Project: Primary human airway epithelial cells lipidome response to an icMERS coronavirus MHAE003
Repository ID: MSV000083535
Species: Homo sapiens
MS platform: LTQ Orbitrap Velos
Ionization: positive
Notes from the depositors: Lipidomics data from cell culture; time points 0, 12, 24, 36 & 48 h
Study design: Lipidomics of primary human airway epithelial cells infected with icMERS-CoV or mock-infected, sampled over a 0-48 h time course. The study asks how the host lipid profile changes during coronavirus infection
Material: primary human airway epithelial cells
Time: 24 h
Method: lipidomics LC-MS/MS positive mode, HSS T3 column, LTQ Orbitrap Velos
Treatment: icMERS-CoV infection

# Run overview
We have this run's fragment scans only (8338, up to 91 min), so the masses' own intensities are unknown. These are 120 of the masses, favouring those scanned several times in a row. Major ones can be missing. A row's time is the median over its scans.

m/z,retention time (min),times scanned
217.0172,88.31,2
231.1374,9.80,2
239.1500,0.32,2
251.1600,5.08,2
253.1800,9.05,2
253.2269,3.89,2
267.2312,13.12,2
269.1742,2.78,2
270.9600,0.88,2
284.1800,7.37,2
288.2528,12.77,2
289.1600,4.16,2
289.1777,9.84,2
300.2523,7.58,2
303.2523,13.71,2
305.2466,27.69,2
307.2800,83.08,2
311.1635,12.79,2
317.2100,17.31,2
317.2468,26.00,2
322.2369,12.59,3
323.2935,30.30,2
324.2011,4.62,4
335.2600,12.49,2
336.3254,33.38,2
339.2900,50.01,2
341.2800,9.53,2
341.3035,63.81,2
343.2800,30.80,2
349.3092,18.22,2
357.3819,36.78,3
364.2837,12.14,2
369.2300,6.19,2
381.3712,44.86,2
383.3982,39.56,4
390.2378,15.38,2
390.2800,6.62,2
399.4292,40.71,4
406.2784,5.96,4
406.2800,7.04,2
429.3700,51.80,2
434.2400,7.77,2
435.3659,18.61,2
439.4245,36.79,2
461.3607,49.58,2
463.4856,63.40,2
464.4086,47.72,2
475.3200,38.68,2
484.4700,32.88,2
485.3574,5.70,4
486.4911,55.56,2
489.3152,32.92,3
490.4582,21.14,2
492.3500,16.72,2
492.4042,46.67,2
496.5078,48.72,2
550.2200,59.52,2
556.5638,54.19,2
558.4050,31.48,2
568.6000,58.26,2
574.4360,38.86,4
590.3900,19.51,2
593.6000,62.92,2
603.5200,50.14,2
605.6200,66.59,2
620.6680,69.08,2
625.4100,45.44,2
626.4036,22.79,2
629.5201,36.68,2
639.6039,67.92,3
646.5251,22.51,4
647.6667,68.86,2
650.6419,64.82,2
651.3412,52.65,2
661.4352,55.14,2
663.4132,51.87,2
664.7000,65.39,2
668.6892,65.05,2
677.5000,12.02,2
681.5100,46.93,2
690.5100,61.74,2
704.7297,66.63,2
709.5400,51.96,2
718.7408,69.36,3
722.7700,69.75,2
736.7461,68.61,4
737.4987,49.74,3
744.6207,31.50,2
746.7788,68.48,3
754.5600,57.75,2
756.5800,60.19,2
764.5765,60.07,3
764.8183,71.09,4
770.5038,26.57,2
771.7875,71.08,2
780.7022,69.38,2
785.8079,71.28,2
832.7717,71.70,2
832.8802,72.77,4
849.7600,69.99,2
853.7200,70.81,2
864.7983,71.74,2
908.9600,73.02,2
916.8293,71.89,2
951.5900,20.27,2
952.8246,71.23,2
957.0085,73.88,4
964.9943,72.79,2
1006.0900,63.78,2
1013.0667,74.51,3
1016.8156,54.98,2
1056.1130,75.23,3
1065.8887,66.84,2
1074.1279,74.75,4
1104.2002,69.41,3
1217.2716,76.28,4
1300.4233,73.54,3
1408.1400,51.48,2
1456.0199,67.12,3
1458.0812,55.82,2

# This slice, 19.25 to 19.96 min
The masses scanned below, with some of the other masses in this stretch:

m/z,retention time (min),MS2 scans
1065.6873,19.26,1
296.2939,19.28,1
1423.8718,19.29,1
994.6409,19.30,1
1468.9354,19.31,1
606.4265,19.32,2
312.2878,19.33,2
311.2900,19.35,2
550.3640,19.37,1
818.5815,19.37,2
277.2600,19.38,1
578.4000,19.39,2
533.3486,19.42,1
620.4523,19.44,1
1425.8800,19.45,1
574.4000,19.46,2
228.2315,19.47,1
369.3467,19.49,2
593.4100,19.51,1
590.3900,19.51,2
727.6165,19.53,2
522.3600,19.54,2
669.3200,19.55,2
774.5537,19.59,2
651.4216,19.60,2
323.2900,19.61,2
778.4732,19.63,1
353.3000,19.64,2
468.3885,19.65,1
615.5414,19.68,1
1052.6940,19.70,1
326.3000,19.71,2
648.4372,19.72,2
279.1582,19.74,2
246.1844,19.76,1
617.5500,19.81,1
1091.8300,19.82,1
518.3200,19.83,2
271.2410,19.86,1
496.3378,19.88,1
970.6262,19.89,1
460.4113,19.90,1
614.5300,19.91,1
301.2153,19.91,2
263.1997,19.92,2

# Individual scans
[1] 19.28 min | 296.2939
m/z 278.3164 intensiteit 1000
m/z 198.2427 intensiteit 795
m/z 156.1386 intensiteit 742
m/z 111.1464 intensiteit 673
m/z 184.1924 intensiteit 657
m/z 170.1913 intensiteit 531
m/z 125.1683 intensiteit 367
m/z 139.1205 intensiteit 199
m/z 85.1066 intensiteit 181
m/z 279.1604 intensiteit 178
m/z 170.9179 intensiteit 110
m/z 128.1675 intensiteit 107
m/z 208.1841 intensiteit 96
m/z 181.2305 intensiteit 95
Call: Ion formula C19H38NO+; adduct and structure open. A better scan would help confirm this. Much of the strong signal is not assigned to this ion.

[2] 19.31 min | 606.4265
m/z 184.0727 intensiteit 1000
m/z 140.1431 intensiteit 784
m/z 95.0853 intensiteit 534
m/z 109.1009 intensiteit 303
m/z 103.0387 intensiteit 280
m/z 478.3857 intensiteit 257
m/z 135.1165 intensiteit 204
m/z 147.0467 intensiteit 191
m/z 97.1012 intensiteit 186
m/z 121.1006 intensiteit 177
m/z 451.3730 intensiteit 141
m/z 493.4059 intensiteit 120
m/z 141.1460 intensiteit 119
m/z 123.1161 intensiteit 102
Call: Fragments with one fitting formula: 140.1431 C9H18N+, 135.1165 C10H15+, 123.1161 C9H15+, 121.1006 C9H13+, 109.1009 C8H13+, 103.0387 C4H7O3+, 97.1012 C7H13+, 95.0853 C7H11+.

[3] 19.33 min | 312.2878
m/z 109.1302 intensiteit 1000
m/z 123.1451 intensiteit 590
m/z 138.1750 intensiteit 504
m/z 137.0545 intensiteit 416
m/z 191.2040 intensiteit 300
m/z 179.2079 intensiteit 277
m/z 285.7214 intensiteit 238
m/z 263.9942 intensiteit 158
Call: Tentative composition C19H38NO2+. Much of the strong signal is not assigned to this ion.

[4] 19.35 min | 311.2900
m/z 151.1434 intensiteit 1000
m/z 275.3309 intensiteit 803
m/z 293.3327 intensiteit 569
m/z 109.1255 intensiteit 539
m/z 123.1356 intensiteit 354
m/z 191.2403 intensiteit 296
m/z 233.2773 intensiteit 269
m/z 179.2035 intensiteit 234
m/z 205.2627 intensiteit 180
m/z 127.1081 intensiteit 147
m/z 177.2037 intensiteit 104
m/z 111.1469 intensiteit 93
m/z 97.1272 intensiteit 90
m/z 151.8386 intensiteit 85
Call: Unknown.

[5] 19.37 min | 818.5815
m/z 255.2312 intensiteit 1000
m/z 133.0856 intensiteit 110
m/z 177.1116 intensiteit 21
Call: Likely CCCCCCCCCCCCCC(=O)OCCOCCOCCOCCOCCOCCOCCOCCOCCOCCOCCOCCOCCO or a close isomer (C40H80O15, [M+NH4]+).
Peaks:
  133.0856 C6H13O3+
  255.2312 C16H31O2+

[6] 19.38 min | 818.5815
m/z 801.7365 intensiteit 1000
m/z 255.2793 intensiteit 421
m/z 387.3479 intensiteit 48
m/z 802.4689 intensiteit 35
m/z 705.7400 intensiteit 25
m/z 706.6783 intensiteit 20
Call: Ion formula C40H84NO15+; adduct and structure open. A better scan would help confirm this. Much of the strong signal is not assigned to this ion.

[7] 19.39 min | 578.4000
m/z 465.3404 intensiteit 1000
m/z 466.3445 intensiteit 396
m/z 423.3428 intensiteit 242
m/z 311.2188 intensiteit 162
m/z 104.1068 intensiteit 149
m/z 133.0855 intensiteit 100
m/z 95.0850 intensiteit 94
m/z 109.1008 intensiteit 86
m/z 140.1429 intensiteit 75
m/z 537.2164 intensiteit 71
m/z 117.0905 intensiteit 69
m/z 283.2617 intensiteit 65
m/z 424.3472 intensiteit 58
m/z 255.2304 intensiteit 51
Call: Fragments with one fitting formula: 140.1429 C9H18N+, 109.1008 C8H13+, 104.1068 C5H14NO+, 95.0850 C7H11+. Ranked ion formulas (unconfirmed): C33H56NO7+, score 0.18.

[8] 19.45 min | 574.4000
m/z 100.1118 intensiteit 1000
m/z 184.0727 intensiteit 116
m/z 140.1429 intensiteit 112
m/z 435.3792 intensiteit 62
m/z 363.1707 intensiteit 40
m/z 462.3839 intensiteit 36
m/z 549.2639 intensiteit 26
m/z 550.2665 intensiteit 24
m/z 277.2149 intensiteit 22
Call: Fragments with one fitting formula: 140.1429 C9H18N+, 100.1118 C6H14N+. Ranked ion formulas (unconfirmed): C34H57NO4P+, score 0.24.

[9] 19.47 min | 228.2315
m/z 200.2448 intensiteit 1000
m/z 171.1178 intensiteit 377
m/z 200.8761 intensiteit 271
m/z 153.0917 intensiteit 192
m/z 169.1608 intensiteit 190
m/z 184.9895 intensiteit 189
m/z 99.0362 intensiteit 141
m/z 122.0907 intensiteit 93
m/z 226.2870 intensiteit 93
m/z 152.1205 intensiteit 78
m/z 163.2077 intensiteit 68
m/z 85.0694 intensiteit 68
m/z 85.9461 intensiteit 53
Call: Tentative composition C14H30NO+. A better scan would help confirm this. Much of the strong signal is not assigned to this ion.

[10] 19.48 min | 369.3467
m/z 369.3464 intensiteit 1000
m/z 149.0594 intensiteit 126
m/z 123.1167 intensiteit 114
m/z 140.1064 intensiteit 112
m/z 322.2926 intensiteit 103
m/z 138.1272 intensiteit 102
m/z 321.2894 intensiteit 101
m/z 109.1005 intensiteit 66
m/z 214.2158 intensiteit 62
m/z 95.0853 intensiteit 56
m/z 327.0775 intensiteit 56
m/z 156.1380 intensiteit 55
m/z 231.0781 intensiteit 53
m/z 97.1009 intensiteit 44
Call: Fragments with one fitting formula: 138.1272 C9H16N+, 123.1167 C9H15+, 109.1005 C8H13+, 97.1009 C7H13+, 95.0853 C7H11+. Ranked ion formulas (unconfirmed): C22H45N2O2+, score 0.31.

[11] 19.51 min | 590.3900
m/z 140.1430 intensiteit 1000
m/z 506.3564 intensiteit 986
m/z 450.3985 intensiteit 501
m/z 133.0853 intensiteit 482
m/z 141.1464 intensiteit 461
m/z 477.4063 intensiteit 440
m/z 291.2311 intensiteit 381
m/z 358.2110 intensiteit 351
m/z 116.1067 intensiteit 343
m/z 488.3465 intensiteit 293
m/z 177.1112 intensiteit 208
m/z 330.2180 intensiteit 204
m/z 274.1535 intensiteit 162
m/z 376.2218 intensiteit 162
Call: Fragments with one fitting formula: 140.1430 C9H18N+.

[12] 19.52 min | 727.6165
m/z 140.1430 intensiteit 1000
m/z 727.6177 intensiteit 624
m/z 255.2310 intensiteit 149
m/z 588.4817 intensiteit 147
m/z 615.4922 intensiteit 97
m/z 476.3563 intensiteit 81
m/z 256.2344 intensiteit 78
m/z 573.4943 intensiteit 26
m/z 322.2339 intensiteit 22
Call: Fragments with one fitting formula: 140.1430 C9H18N+. Ranked ion formulas (unconfirmed): C42H83N2O7+, score 0.18.

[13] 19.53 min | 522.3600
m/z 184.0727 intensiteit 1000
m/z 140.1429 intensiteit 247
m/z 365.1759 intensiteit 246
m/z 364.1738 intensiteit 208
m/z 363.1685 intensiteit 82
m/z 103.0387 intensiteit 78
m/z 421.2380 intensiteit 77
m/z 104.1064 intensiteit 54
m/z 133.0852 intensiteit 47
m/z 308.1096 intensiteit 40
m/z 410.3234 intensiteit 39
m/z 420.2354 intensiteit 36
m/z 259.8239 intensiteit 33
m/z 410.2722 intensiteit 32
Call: Fragments with one fitting formula: 140.1429 C9H18N+, 104.1064 C5H14NO+, 103.0387 C4H7O3+. Ranked ion formulas (unconfirmed): C30H52NO4S+, score 0.26.

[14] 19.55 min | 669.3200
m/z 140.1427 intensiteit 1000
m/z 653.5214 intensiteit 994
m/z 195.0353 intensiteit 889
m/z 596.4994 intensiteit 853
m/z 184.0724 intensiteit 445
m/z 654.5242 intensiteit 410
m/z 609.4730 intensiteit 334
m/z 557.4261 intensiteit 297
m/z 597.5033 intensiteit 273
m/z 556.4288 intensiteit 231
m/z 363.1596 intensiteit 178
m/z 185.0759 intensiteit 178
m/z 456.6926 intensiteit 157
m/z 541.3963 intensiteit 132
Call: Fragments with one fitting formula: 140.1427 C9H18N+.

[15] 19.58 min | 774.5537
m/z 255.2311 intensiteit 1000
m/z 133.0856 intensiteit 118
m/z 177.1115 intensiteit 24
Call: [M+NH4]+ of C38H76O14; a weak lead is CCCCCCCCCCCCCC(=O)OCCOCCOCCOCCOCCOCCOCCOCCOCCOCCOCCOCCO or something close to it.
Peaks:
  133.0856 C6H13O3+
  255.2311 C16H31O2+

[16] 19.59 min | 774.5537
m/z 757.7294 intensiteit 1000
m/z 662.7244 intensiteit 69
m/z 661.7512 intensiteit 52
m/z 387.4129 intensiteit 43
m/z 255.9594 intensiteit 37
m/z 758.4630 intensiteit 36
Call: Ion formula C38H80NO14+; adduct and structure open. A better scan would help confirm this. Much of the strong signal is not assigned to this ion.

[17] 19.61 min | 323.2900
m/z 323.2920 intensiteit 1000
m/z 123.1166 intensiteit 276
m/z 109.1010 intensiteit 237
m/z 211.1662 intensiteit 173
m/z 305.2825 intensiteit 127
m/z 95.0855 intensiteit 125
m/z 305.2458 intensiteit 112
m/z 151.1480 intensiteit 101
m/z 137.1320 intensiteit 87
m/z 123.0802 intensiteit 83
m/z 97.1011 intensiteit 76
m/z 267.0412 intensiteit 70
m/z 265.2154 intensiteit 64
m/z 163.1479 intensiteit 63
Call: Fragments with one fitting formula: 123.1166 C9H15+, 109.1010 C8H13+, 97.1011 C7H13+, 95.0855 C7H11+. Ranked ion formulas (unconfirmed): C19H40NaO2+, score 0.13.

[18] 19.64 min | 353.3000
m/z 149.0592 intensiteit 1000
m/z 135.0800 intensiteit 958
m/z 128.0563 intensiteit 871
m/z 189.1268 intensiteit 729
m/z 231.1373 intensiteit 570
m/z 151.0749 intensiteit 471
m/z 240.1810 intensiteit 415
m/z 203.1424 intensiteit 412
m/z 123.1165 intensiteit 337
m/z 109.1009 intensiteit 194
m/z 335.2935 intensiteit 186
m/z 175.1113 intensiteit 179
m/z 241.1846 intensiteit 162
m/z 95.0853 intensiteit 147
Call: Fragments with one fitting formula: 123.1165 C9H15+, 109.1009 C8H13+, 95.0853 C7H11+.

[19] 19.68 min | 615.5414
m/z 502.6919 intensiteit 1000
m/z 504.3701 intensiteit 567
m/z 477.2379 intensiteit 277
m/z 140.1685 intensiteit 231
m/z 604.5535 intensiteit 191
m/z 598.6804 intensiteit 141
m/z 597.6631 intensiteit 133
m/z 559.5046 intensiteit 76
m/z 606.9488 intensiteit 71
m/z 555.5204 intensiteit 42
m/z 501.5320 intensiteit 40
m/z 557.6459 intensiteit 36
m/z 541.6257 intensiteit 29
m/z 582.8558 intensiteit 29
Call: Likely inorganic or metal-containing ion. A better scan would help confirm this.

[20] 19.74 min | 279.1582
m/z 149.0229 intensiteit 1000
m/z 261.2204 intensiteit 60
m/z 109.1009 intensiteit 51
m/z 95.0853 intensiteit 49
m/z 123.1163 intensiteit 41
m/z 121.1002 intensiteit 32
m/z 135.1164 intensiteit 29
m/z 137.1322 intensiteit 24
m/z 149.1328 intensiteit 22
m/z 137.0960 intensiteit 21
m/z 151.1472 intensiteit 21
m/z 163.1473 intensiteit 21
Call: C16H23O4+; most likely C16H22O4 as [M+H]+. No structure assigned.
Peaks:
  95.0853 C7H11+
  109.1009 C8H13+
  123.1163 C9H15+
  149.0229 C8H5O3+

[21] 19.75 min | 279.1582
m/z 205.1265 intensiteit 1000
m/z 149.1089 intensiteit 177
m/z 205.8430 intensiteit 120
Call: Tentative composition C16H23O4+. Much of the strong signal is not assigned to this ion.

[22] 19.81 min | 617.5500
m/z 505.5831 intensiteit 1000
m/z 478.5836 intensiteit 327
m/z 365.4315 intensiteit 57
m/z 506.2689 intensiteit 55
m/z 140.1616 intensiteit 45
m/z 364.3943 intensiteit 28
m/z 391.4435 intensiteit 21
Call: Likely inorganic or metal-containing ion. A better scan would help confirm this.

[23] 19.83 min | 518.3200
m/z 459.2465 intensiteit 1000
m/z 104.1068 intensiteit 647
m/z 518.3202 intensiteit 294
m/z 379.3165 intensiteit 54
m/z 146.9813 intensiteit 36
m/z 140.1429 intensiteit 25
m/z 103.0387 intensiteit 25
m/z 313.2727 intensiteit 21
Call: Probably LPC 16:0, C24H50NO7P, as [M+Na]+.
Peaks:
  104.1068 C5H14NO+
  379.3165 C22H44NaO3+
  459.2465 C21H41NaO7P+ (C3H9N lost)
  518.3202 C24H50NNaO7P+ (precursor)

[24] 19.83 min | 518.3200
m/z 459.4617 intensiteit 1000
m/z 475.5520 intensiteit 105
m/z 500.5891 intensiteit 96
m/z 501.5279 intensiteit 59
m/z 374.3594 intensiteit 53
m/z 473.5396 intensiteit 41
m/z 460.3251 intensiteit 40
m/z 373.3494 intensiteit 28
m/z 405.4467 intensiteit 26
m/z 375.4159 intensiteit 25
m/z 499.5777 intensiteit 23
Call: Tentative composition C24H50NNaO7P+. Much of the strong signal is not assigned to this ion.

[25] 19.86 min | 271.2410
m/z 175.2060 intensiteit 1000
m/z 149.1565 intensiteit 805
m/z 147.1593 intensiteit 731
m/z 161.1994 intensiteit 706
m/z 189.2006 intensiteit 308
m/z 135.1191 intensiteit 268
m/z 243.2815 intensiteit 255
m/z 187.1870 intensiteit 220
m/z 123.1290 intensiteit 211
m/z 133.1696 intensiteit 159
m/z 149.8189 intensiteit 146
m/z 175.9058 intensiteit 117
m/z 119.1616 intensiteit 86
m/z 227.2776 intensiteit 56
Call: Ion formula C20H31+; adduct and structure open. A better scan would help confirm this. Much of the strong signal is not assigned to this ion.

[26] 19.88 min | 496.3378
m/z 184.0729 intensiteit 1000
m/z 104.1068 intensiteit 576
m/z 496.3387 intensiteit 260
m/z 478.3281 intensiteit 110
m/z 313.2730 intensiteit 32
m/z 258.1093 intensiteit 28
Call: Comes out with scan 23, and together they fit one molecule, C24H50NO7P, as [M+Na]+ there and [M+H]+ here. [M+H]+ of LPC 16:0, C24H50NO7P (rule-based lipid annotation).
Peaks:
  104.1068 C5H14NO+
  184.0729 C5H15NO4P+
  478.3281 C24H49NO6P+ (H2O lost)
  496.3387 C24H51NO7P+ (precursor)

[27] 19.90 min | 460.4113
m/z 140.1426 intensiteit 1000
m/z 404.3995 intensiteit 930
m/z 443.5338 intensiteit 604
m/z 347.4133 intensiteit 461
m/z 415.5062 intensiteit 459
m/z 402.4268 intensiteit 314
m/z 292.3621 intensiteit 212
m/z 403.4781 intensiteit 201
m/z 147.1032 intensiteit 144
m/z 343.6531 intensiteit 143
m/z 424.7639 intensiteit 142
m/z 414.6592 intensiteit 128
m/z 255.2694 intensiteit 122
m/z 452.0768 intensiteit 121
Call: Tentative composition C30H54NO2+. A better scan would help confirm this. Much of the strong signal is not assigned to this ion.

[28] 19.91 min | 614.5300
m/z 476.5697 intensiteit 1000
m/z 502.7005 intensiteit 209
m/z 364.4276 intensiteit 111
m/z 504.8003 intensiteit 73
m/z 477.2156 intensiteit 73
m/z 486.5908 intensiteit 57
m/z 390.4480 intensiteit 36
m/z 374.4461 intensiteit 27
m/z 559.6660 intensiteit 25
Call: Likely inorganic or metal-containing ion. A better scan would help confirm this.

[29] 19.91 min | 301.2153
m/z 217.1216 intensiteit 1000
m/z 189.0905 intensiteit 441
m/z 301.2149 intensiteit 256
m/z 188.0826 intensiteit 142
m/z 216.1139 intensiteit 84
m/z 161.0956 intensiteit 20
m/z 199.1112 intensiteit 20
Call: C20H29O2+; most likely C20H28O2 as [M+H]+. No structure assigned.
Peaks:
  188.0826 C12H12O2+•
  189.0905 C12H13O2+
  217.1216 C14H17O2+ (C6H12 lost)
  301.2149 C20H29O2+ (precursor)

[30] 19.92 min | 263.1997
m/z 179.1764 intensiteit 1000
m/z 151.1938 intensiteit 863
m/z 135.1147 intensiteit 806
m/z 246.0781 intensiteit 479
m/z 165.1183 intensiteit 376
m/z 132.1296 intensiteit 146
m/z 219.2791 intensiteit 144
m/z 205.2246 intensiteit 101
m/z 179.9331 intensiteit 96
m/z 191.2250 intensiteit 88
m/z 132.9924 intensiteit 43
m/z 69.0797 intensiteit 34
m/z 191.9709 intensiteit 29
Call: Ion formula C17H27O2+; adduct and structure open. A better scan would help confirm this. Much of the strong signal is not assigned to this ion.

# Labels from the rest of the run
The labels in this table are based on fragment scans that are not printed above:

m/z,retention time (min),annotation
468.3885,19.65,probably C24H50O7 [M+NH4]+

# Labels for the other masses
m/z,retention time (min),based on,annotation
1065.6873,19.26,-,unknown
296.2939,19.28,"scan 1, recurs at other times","probably C19H38NO+ (the spectrum may be mixed) (perhaps background, or a peak's tail)"
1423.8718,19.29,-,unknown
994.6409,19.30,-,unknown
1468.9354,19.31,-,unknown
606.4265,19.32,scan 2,unknown
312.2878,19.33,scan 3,tentatively C19H38NO2+ (the spectrum may be mixed)
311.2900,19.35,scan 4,unknown
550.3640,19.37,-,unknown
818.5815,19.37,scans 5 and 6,"likely CCCCCCCCCCCCCC(=O)OCCOCCOCCOCCOCCOCCOCCOCCOCCOCCOCCOCCOCCO or an isomer, C40H80O15 [M+NH4]+, usually a lab contaminant"
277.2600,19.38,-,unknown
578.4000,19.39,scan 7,unknown
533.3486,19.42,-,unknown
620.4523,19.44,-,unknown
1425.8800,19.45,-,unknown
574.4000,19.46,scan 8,unknown
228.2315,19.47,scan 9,tentatively C14H30NO+ (the spectrum may be mixed)
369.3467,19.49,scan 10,unknown
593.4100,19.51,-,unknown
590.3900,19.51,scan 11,unknown
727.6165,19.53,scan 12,unknown
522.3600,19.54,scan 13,unknown
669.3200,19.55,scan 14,unknown
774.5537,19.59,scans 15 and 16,"tentatively CCCCCCCCCCCCCC(=O)OCCOCCOCCOCCOCCOCCOCCOCCOCCOCCOCCOCCO or an isomer, C38H76O14 [M+NH4]+, usually a lab contaminant"
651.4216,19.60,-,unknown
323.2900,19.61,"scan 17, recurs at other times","unknown (perhaps background, or a peak's tail)"
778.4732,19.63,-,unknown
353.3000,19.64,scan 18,unknown
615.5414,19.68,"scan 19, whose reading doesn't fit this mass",unknown
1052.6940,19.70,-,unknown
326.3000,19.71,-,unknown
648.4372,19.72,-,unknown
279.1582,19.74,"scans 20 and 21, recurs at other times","probably C16H22O4 [M+H]+ (perhaps background, or a peak's tail)"
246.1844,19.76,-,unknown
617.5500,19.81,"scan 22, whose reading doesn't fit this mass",unknown
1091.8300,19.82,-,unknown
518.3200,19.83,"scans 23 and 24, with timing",probably [M+Na]+ of the molecule that gives 496.3378 (LPC 16:0)
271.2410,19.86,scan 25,probably C20H31+ (the spectrum may be mixed)
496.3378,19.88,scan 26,"LPC 16:0, C24H50NO7P [M+H]+"
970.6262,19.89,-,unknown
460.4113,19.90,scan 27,tentatively C30H54NO2+ (the spectrum may be mixed)
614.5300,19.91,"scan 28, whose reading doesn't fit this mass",unknown
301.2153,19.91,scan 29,probably C20H28O2 [M+H]+
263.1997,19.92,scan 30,probably C17H27O2+ (the spectrum may be mixed)

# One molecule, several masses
- At 19.88 min, 2 masses probably come from one molecule, LPC 16:0 (C24H50NO7P): 496.3378 [M+H]+ and 518.3200 [M+Na]+.